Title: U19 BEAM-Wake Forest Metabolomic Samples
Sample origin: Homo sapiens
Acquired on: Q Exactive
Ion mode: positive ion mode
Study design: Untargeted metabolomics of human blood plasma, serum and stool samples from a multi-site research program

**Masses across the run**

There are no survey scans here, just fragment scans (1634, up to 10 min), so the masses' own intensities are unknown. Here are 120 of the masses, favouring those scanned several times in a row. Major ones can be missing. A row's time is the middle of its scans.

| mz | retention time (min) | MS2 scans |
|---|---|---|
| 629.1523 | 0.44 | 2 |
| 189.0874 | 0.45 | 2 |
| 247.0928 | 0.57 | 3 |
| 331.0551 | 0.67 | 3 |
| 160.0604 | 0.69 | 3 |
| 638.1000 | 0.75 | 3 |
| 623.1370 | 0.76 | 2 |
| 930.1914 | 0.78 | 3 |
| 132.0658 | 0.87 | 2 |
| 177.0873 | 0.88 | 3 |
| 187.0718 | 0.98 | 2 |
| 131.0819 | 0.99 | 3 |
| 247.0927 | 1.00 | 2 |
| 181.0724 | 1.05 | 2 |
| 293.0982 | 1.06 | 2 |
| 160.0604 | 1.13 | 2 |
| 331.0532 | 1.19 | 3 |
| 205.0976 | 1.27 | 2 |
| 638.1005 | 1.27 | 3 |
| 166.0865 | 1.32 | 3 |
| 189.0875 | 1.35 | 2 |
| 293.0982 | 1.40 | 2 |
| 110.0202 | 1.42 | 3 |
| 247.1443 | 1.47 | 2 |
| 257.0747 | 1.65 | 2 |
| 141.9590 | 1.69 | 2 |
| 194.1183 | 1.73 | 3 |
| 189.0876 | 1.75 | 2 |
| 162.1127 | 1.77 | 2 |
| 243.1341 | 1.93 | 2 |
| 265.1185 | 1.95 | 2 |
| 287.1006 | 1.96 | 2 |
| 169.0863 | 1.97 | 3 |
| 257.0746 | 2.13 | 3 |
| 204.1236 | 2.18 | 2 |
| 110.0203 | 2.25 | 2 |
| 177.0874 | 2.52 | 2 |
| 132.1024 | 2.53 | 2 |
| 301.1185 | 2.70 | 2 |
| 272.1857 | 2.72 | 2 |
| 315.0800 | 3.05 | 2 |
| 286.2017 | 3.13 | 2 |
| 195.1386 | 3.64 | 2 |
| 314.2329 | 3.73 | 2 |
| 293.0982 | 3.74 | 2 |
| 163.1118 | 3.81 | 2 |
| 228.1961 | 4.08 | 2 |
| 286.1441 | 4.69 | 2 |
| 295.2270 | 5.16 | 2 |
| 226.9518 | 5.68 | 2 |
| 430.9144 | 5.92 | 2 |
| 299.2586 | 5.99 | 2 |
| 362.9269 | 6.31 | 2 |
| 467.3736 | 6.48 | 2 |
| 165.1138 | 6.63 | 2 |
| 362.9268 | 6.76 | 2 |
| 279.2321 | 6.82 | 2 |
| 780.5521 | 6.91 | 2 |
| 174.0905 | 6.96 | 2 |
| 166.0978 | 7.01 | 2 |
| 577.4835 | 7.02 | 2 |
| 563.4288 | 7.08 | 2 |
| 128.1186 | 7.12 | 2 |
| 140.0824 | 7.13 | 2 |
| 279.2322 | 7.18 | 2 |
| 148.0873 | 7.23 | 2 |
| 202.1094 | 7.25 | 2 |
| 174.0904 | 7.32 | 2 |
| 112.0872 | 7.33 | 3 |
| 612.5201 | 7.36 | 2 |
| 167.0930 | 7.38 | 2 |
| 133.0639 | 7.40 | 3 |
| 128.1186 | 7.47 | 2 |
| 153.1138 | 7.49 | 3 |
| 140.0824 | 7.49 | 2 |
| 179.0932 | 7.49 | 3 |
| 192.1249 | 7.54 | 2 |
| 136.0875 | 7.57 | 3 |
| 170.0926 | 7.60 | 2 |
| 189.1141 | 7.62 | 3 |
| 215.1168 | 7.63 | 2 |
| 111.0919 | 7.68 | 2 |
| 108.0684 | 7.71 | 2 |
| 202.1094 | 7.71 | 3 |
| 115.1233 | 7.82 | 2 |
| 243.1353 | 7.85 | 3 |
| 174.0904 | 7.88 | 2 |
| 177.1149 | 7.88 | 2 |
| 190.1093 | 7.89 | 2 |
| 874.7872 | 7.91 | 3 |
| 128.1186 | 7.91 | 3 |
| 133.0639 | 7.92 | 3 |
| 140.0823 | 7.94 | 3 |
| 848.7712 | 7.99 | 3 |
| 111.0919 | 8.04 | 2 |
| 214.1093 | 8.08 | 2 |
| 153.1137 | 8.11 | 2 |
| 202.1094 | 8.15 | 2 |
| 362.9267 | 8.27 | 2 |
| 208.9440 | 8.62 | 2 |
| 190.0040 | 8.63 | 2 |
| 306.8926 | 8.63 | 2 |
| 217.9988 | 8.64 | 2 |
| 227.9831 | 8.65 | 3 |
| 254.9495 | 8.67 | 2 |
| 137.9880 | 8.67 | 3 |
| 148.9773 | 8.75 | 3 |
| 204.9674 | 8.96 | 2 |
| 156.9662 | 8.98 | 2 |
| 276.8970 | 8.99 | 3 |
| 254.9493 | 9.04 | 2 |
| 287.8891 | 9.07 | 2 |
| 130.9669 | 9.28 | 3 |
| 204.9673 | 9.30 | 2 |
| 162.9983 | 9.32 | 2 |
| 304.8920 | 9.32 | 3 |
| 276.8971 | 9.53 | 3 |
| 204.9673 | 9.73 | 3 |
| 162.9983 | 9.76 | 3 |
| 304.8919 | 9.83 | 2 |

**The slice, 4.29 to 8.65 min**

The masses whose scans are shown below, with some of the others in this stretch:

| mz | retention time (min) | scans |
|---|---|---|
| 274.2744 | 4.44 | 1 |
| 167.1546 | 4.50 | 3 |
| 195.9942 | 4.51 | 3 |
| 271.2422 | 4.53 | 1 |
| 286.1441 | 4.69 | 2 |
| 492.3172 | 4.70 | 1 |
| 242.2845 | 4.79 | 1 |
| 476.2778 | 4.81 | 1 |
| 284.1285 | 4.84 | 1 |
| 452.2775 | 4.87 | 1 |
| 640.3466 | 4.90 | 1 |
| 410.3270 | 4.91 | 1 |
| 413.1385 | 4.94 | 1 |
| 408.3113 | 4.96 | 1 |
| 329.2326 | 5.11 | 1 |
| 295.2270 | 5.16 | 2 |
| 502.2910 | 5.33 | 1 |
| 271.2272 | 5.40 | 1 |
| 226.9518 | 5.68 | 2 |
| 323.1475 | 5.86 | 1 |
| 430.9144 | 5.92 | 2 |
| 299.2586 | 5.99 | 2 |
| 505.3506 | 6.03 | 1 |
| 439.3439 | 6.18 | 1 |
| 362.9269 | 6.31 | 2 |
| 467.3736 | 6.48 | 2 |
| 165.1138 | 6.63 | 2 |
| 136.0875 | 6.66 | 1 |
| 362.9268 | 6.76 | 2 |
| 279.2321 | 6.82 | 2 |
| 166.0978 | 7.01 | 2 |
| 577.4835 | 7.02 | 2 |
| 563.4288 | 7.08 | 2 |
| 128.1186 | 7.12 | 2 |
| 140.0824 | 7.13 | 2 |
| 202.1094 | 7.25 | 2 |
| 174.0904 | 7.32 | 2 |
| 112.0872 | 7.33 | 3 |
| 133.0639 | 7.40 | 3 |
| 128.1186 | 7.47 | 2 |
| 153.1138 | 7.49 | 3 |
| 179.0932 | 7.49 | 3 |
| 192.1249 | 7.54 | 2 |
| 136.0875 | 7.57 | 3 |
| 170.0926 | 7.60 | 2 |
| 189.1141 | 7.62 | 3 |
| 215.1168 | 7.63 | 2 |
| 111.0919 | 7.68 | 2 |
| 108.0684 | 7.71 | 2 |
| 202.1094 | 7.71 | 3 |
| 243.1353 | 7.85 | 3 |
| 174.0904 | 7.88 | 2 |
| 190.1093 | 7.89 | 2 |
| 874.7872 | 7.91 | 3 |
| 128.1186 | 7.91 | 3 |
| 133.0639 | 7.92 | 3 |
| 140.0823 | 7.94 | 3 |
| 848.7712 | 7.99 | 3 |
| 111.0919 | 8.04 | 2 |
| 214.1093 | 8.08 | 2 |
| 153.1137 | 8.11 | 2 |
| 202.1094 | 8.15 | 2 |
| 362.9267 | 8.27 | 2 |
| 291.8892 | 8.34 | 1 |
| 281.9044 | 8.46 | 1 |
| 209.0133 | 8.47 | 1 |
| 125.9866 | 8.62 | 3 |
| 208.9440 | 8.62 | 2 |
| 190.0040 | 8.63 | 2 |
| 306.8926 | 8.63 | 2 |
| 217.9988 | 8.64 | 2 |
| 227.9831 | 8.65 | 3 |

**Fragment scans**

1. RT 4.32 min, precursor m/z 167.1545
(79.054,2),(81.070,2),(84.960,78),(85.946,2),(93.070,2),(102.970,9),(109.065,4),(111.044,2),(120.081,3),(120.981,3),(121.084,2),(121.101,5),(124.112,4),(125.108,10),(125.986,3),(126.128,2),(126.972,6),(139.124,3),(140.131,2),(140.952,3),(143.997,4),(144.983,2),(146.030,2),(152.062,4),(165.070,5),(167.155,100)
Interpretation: Mass differences fit C3H6 to 125.108. Tentative composition C10H19N2+. This spectrum alone may not be enough to confirm it.

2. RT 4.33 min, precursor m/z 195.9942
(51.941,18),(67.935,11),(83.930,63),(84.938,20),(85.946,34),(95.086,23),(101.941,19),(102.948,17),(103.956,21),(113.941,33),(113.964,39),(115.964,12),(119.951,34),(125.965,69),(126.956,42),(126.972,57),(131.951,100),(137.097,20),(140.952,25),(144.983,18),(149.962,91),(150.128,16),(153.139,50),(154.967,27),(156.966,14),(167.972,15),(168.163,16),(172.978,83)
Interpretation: Likely inorganic or metal-containing ion.

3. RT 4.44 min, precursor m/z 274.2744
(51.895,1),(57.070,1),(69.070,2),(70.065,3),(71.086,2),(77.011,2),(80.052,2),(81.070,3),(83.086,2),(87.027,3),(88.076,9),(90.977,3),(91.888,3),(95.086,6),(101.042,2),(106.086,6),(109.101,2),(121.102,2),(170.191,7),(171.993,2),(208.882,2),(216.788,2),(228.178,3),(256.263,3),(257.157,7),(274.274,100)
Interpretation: Ion formula C16H36NO2+; adduct and structure open.

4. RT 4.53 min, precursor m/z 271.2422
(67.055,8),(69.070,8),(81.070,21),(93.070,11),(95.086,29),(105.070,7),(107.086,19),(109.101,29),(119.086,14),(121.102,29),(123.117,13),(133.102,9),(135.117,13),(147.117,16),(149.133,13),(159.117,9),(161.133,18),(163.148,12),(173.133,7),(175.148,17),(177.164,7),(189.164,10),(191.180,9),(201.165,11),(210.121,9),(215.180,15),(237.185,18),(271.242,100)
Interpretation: Ion formula C20H31+; adduct and structure open.

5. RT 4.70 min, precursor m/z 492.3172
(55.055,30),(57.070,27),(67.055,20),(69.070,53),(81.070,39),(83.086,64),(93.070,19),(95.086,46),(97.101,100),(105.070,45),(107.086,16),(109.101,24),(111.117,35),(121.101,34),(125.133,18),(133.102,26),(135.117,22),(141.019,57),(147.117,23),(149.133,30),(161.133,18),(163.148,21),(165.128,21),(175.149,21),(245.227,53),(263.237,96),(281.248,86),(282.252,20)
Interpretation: Ion C24H46NO9+, likely [M+NH4]+ of C24H42O9; structure open. Class: Fatty Acyls.
Structure candidates for C24H42O9 [M+NH4]+, most likely first:
- CCCCCCC(CC=CCCCCCCCC(=O)O)OC1OC(C(=O)O)C(O)C(O)C1O (in silico) 0.08
- CCCCCCCCC=CC(CCCCCCC(=O)O)OC1OC(C(=O)O)C(O)C(O)C1O (in silico) 0.03
- none of these 0.89

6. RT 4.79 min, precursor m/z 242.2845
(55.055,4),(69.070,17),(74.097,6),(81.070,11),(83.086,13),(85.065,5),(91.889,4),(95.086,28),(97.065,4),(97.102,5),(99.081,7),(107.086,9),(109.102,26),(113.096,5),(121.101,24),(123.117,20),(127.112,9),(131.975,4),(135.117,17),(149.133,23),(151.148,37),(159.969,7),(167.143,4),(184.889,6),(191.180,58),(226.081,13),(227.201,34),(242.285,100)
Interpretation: Low-mass fragments fit 74.097 C4H12N+. No formula scored well. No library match.

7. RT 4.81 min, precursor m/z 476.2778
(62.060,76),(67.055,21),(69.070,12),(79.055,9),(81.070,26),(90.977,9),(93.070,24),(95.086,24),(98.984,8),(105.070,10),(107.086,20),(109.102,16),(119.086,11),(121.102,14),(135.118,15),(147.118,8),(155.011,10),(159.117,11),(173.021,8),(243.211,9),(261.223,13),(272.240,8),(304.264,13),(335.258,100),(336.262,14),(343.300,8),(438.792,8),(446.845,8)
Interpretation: lysophosphatidylethanolamine; LPE 18:3; C23H42NO7P; [M+H]+.

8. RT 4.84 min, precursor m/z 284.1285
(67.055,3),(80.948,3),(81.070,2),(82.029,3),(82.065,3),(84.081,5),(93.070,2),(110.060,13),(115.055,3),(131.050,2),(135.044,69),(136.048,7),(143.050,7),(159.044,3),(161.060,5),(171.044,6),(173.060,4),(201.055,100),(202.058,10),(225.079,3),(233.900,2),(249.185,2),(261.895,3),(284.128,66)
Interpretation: Level 3: related to the [M+H]+ ion of Piperyline, O=C(C=CC=Cc1ccc2c(c1)OCO2)N1CCCC1, with +C (+12.0000 Da). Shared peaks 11, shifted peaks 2. Likely C17H17NO3, observed as [M+H]+. The scaffold is a hypothesis.

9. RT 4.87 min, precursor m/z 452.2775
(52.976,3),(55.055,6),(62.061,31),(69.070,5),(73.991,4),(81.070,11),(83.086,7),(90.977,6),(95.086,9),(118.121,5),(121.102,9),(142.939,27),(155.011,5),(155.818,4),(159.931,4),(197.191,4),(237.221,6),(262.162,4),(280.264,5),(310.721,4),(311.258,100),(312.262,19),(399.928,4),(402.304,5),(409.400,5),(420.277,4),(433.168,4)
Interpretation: Lipid: LPE 16:1 (C21H42NO7P, [M+H]+). The chain is known only by its carbons and double bonds.

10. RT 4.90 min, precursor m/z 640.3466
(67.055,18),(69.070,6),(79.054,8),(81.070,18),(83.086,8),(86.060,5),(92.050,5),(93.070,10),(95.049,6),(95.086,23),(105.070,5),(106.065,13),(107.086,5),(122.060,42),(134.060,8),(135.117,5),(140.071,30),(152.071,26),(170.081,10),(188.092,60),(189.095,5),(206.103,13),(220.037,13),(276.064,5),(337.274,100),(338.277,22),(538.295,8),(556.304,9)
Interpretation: Ion C29H55NO12P+, likely [M+H]+ of C29H54NO12P; structure open.
Structure candidates for C29H54NO12P [M+H]+, most likely first:
- CCCCCC=CCC=CCCCCCCCC(=O)OCC(O)COP(=O)(O)OCCNCC1(O)OCC(O)C(O)C1O 0.39
- CCCCCC=CCC=CCCCCCCCC(=O)OC(CO)COP(=O)(O)OCCNCC1(O)OCC(O)C(O)C1O 0.27
- Hexosyl LPE 18:2, CCCCCC=CCC=CCCCCCCCC(=O)OC(CO)COP(=O)(O)OCCNC1OC(CO)C(O)C(O)C1O 0.06
- none of these 0.28

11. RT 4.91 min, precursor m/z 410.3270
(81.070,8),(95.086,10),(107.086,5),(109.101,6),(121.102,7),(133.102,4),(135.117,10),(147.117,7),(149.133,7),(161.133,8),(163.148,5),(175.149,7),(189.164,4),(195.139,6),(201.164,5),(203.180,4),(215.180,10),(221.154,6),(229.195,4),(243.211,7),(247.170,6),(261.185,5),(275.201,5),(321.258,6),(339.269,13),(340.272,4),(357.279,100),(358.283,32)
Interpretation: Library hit: Deoxycholic acid; C24H40O4; [M+NH4]+; CC(CCC(=O)O)C1CCC2C3CCC4CC(O)CCC4(C)C3CC(O)C12C. Alternative with the same formula: ChenoDeoxyCholic acid (CC(CCC(=O)O)C1CCC2C3C(O)CC4CC(O)CCC4(C)C3CCC12C). Class: Steroids and steroid derivatives.

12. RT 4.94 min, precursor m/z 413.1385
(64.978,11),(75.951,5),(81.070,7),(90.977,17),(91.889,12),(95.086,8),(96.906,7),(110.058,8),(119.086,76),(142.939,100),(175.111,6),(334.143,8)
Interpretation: Low-mass fragments fit 119.086 C9H11+, 95.086 C7H11+, 81.070 C6H9+. No formula scored well. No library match.

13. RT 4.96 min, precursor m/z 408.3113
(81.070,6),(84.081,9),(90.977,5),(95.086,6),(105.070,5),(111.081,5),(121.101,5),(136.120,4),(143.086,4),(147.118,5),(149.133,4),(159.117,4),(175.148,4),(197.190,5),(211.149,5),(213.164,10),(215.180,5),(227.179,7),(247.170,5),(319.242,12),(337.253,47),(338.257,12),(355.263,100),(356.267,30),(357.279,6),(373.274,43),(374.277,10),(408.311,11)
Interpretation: Ion formula C24H42NO4+; adduct and structure open. Class: Steroids and steroid derivatives.

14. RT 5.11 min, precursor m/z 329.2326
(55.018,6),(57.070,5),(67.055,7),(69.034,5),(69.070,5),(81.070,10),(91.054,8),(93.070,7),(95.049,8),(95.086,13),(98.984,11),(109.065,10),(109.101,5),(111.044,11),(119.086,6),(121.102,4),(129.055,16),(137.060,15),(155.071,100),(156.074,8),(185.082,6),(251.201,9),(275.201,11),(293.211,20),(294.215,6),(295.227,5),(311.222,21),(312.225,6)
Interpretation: Ion formula C18H33O5+; adduct and structure open.

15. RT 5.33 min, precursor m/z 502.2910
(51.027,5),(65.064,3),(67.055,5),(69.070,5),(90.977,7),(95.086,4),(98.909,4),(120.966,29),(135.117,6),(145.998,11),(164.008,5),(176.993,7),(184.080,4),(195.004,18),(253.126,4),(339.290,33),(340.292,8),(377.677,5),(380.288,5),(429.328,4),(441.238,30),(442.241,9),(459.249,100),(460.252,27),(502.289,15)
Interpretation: Ion C23H46NNaO7P+, likely [M+Na]+ of C23H46NO7P; structure open. Class: Glycerophospholipids.

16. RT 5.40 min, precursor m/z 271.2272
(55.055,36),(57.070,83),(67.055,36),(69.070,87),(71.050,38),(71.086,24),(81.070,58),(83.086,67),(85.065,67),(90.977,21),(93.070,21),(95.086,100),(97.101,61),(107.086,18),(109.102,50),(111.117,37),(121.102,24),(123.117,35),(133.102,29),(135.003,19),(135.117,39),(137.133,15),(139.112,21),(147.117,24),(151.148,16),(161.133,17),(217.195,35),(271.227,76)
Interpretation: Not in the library, but it fragments like FA 14:1 offset by +44.0262 = +C2H4O. 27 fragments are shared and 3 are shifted. Likely C16H30O3, observed as [M+H]+. The formula is firmer than the structure.

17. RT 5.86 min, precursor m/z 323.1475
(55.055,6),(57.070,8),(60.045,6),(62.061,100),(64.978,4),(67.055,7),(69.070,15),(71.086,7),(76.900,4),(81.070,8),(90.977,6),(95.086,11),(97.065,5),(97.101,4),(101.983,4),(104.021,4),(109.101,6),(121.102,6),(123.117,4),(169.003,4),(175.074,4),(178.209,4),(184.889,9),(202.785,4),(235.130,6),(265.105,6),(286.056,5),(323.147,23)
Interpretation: Low-mass fragments fit 95.086 C7H11+, 81.070 C6H9+, 69.070 C5H9+, 62.061 C2H8NO+, 57.070 C4H9+. No formula scored well. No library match.

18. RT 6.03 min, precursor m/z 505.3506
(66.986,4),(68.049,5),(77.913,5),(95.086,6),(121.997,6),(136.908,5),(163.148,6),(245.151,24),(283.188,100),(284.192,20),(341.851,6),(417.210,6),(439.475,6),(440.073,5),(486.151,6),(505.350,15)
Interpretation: Tentative composition C25H49N2O8+. This ion alone may not settle the call.

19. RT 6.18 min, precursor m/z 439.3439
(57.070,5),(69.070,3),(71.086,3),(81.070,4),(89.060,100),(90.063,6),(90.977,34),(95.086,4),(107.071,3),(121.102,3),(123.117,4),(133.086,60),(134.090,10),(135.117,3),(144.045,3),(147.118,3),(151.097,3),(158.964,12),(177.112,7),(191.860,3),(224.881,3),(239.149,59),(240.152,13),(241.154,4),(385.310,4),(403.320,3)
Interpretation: Low-mass fragments fit 133.086 C6H13O3+, 89.060 C4H9O2+. Often a marker: 133.086 (polyethylene glycol unit), 89.060 (polyethylene glycol unit); isomers are possible. No formula scored well. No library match.

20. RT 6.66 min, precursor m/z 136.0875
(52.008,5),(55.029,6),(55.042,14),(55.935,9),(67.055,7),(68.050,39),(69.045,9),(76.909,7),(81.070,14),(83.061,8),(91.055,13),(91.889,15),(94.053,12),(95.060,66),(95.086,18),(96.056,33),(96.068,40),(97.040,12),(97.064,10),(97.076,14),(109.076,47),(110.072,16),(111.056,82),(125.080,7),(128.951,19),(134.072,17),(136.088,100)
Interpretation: Mass differences fit HCN to 109.076. Tentative composition C7H10N3+.

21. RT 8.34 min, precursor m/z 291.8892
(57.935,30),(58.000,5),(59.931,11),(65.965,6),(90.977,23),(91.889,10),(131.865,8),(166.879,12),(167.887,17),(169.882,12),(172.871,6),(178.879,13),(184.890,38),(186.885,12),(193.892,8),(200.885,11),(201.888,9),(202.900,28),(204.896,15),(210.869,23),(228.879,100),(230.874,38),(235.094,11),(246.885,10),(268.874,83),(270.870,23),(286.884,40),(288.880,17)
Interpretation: Likely inorganic or metal-containing ion.

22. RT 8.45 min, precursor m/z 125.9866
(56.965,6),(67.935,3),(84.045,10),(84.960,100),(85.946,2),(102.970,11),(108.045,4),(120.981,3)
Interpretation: Likely calcium adduct ion: CaC3H4NO2+.

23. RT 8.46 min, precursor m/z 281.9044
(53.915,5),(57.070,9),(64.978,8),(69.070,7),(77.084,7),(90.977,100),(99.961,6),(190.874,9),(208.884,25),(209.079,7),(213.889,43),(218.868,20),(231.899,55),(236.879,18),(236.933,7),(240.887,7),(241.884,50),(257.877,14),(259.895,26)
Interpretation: Likely inorganic or metal-containing ion.

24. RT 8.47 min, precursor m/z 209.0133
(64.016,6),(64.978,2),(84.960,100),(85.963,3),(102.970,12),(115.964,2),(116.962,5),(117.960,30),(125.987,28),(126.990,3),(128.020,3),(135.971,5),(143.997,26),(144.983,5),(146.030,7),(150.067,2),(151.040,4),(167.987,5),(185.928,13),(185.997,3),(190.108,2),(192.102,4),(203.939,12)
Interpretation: Likely inorganic or metal-containing ion. A better scan would help confirm this.

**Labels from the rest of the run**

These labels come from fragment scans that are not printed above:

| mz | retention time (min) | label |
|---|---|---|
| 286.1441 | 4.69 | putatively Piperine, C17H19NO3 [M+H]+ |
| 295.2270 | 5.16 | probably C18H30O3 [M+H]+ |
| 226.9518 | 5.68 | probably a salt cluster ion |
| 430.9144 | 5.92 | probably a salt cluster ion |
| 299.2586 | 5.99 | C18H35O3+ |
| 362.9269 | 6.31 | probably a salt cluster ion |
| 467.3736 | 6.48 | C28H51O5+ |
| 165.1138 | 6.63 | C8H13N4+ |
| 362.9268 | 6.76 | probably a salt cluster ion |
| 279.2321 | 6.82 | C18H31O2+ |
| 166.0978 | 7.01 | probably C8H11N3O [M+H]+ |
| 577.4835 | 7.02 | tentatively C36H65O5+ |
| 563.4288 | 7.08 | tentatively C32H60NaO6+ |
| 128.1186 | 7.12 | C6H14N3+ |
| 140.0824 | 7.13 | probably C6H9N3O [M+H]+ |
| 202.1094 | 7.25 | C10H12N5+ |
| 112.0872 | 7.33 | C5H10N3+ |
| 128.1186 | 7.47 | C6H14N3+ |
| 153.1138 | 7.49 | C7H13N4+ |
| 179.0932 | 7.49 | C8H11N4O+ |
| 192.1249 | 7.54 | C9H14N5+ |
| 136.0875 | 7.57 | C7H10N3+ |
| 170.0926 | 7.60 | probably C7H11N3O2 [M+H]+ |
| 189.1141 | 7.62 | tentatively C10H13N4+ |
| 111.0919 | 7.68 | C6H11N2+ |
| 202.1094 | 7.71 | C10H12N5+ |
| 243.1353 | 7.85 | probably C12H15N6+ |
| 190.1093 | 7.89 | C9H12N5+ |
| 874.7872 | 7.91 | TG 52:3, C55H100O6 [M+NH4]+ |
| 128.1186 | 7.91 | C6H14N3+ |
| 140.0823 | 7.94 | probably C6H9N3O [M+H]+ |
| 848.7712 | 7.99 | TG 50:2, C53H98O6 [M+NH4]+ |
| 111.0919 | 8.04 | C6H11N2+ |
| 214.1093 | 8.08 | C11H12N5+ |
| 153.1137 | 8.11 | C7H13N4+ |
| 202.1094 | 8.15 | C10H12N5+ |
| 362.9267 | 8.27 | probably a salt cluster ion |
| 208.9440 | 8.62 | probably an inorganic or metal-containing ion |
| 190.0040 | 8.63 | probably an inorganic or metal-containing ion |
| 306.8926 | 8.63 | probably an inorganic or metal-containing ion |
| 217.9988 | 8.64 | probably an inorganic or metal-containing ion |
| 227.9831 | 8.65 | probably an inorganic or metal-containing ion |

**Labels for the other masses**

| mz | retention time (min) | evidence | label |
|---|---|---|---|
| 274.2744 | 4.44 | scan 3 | C16H36NO2+ |
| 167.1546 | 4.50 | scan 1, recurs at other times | tentatively C10H19N2+ (perhaps background, or a peak's tail) |
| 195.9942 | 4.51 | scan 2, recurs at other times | probably an inorganic or metal-containing ion (perhaps background, or a peak's tail) |
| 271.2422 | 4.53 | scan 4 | C20H31+ |
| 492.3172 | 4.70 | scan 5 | probably C24H42O9 [M+NH4]+ |
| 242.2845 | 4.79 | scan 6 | unknown |
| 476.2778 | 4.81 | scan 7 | LPE 18:3, C23H42NO7P [M+H]+ |
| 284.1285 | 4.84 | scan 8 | probably C17H17NO3 [M+H]+ |
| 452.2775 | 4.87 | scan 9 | LPE 16:1, C21H42NO7P [M+H]+ |
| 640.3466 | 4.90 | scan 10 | probably C29H54NO12P [M+H]+ |
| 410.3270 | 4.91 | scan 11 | putatively Deoxycholic acid or an isomer, C24H40O4 [M+NH4]+ |
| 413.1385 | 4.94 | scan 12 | unknown |
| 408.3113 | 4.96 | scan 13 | C24H42NO4+ |
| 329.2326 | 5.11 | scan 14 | C18H33O5+ |
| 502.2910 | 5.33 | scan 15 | probably C23H46NO7P [M+Na]+ |
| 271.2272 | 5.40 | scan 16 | probably C16H30O3 [M+H]+ |
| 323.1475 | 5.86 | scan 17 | unknown |
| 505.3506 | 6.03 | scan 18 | tentatively C25H49N2O8+ |
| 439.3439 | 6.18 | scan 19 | unknown |
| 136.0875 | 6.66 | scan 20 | tentatively C7H10N3+ |
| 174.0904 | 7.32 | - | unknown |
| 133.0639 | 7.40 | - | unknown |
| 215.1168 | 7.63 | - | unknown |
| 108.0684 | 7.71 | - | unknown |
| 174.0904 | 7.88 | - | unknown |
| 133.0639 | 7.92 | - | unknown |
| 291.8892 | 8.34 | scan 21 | probably an inorganic or metal-containing ion |
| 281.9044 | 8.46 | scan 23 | probably an inorganic or metal-containing ion |
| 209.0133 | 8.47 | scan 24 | probably an inorganic or metal-containing ion |
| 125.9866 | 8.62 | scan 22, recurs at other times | probably a calcium adduct ion (perhaps background, or a peak's tail) |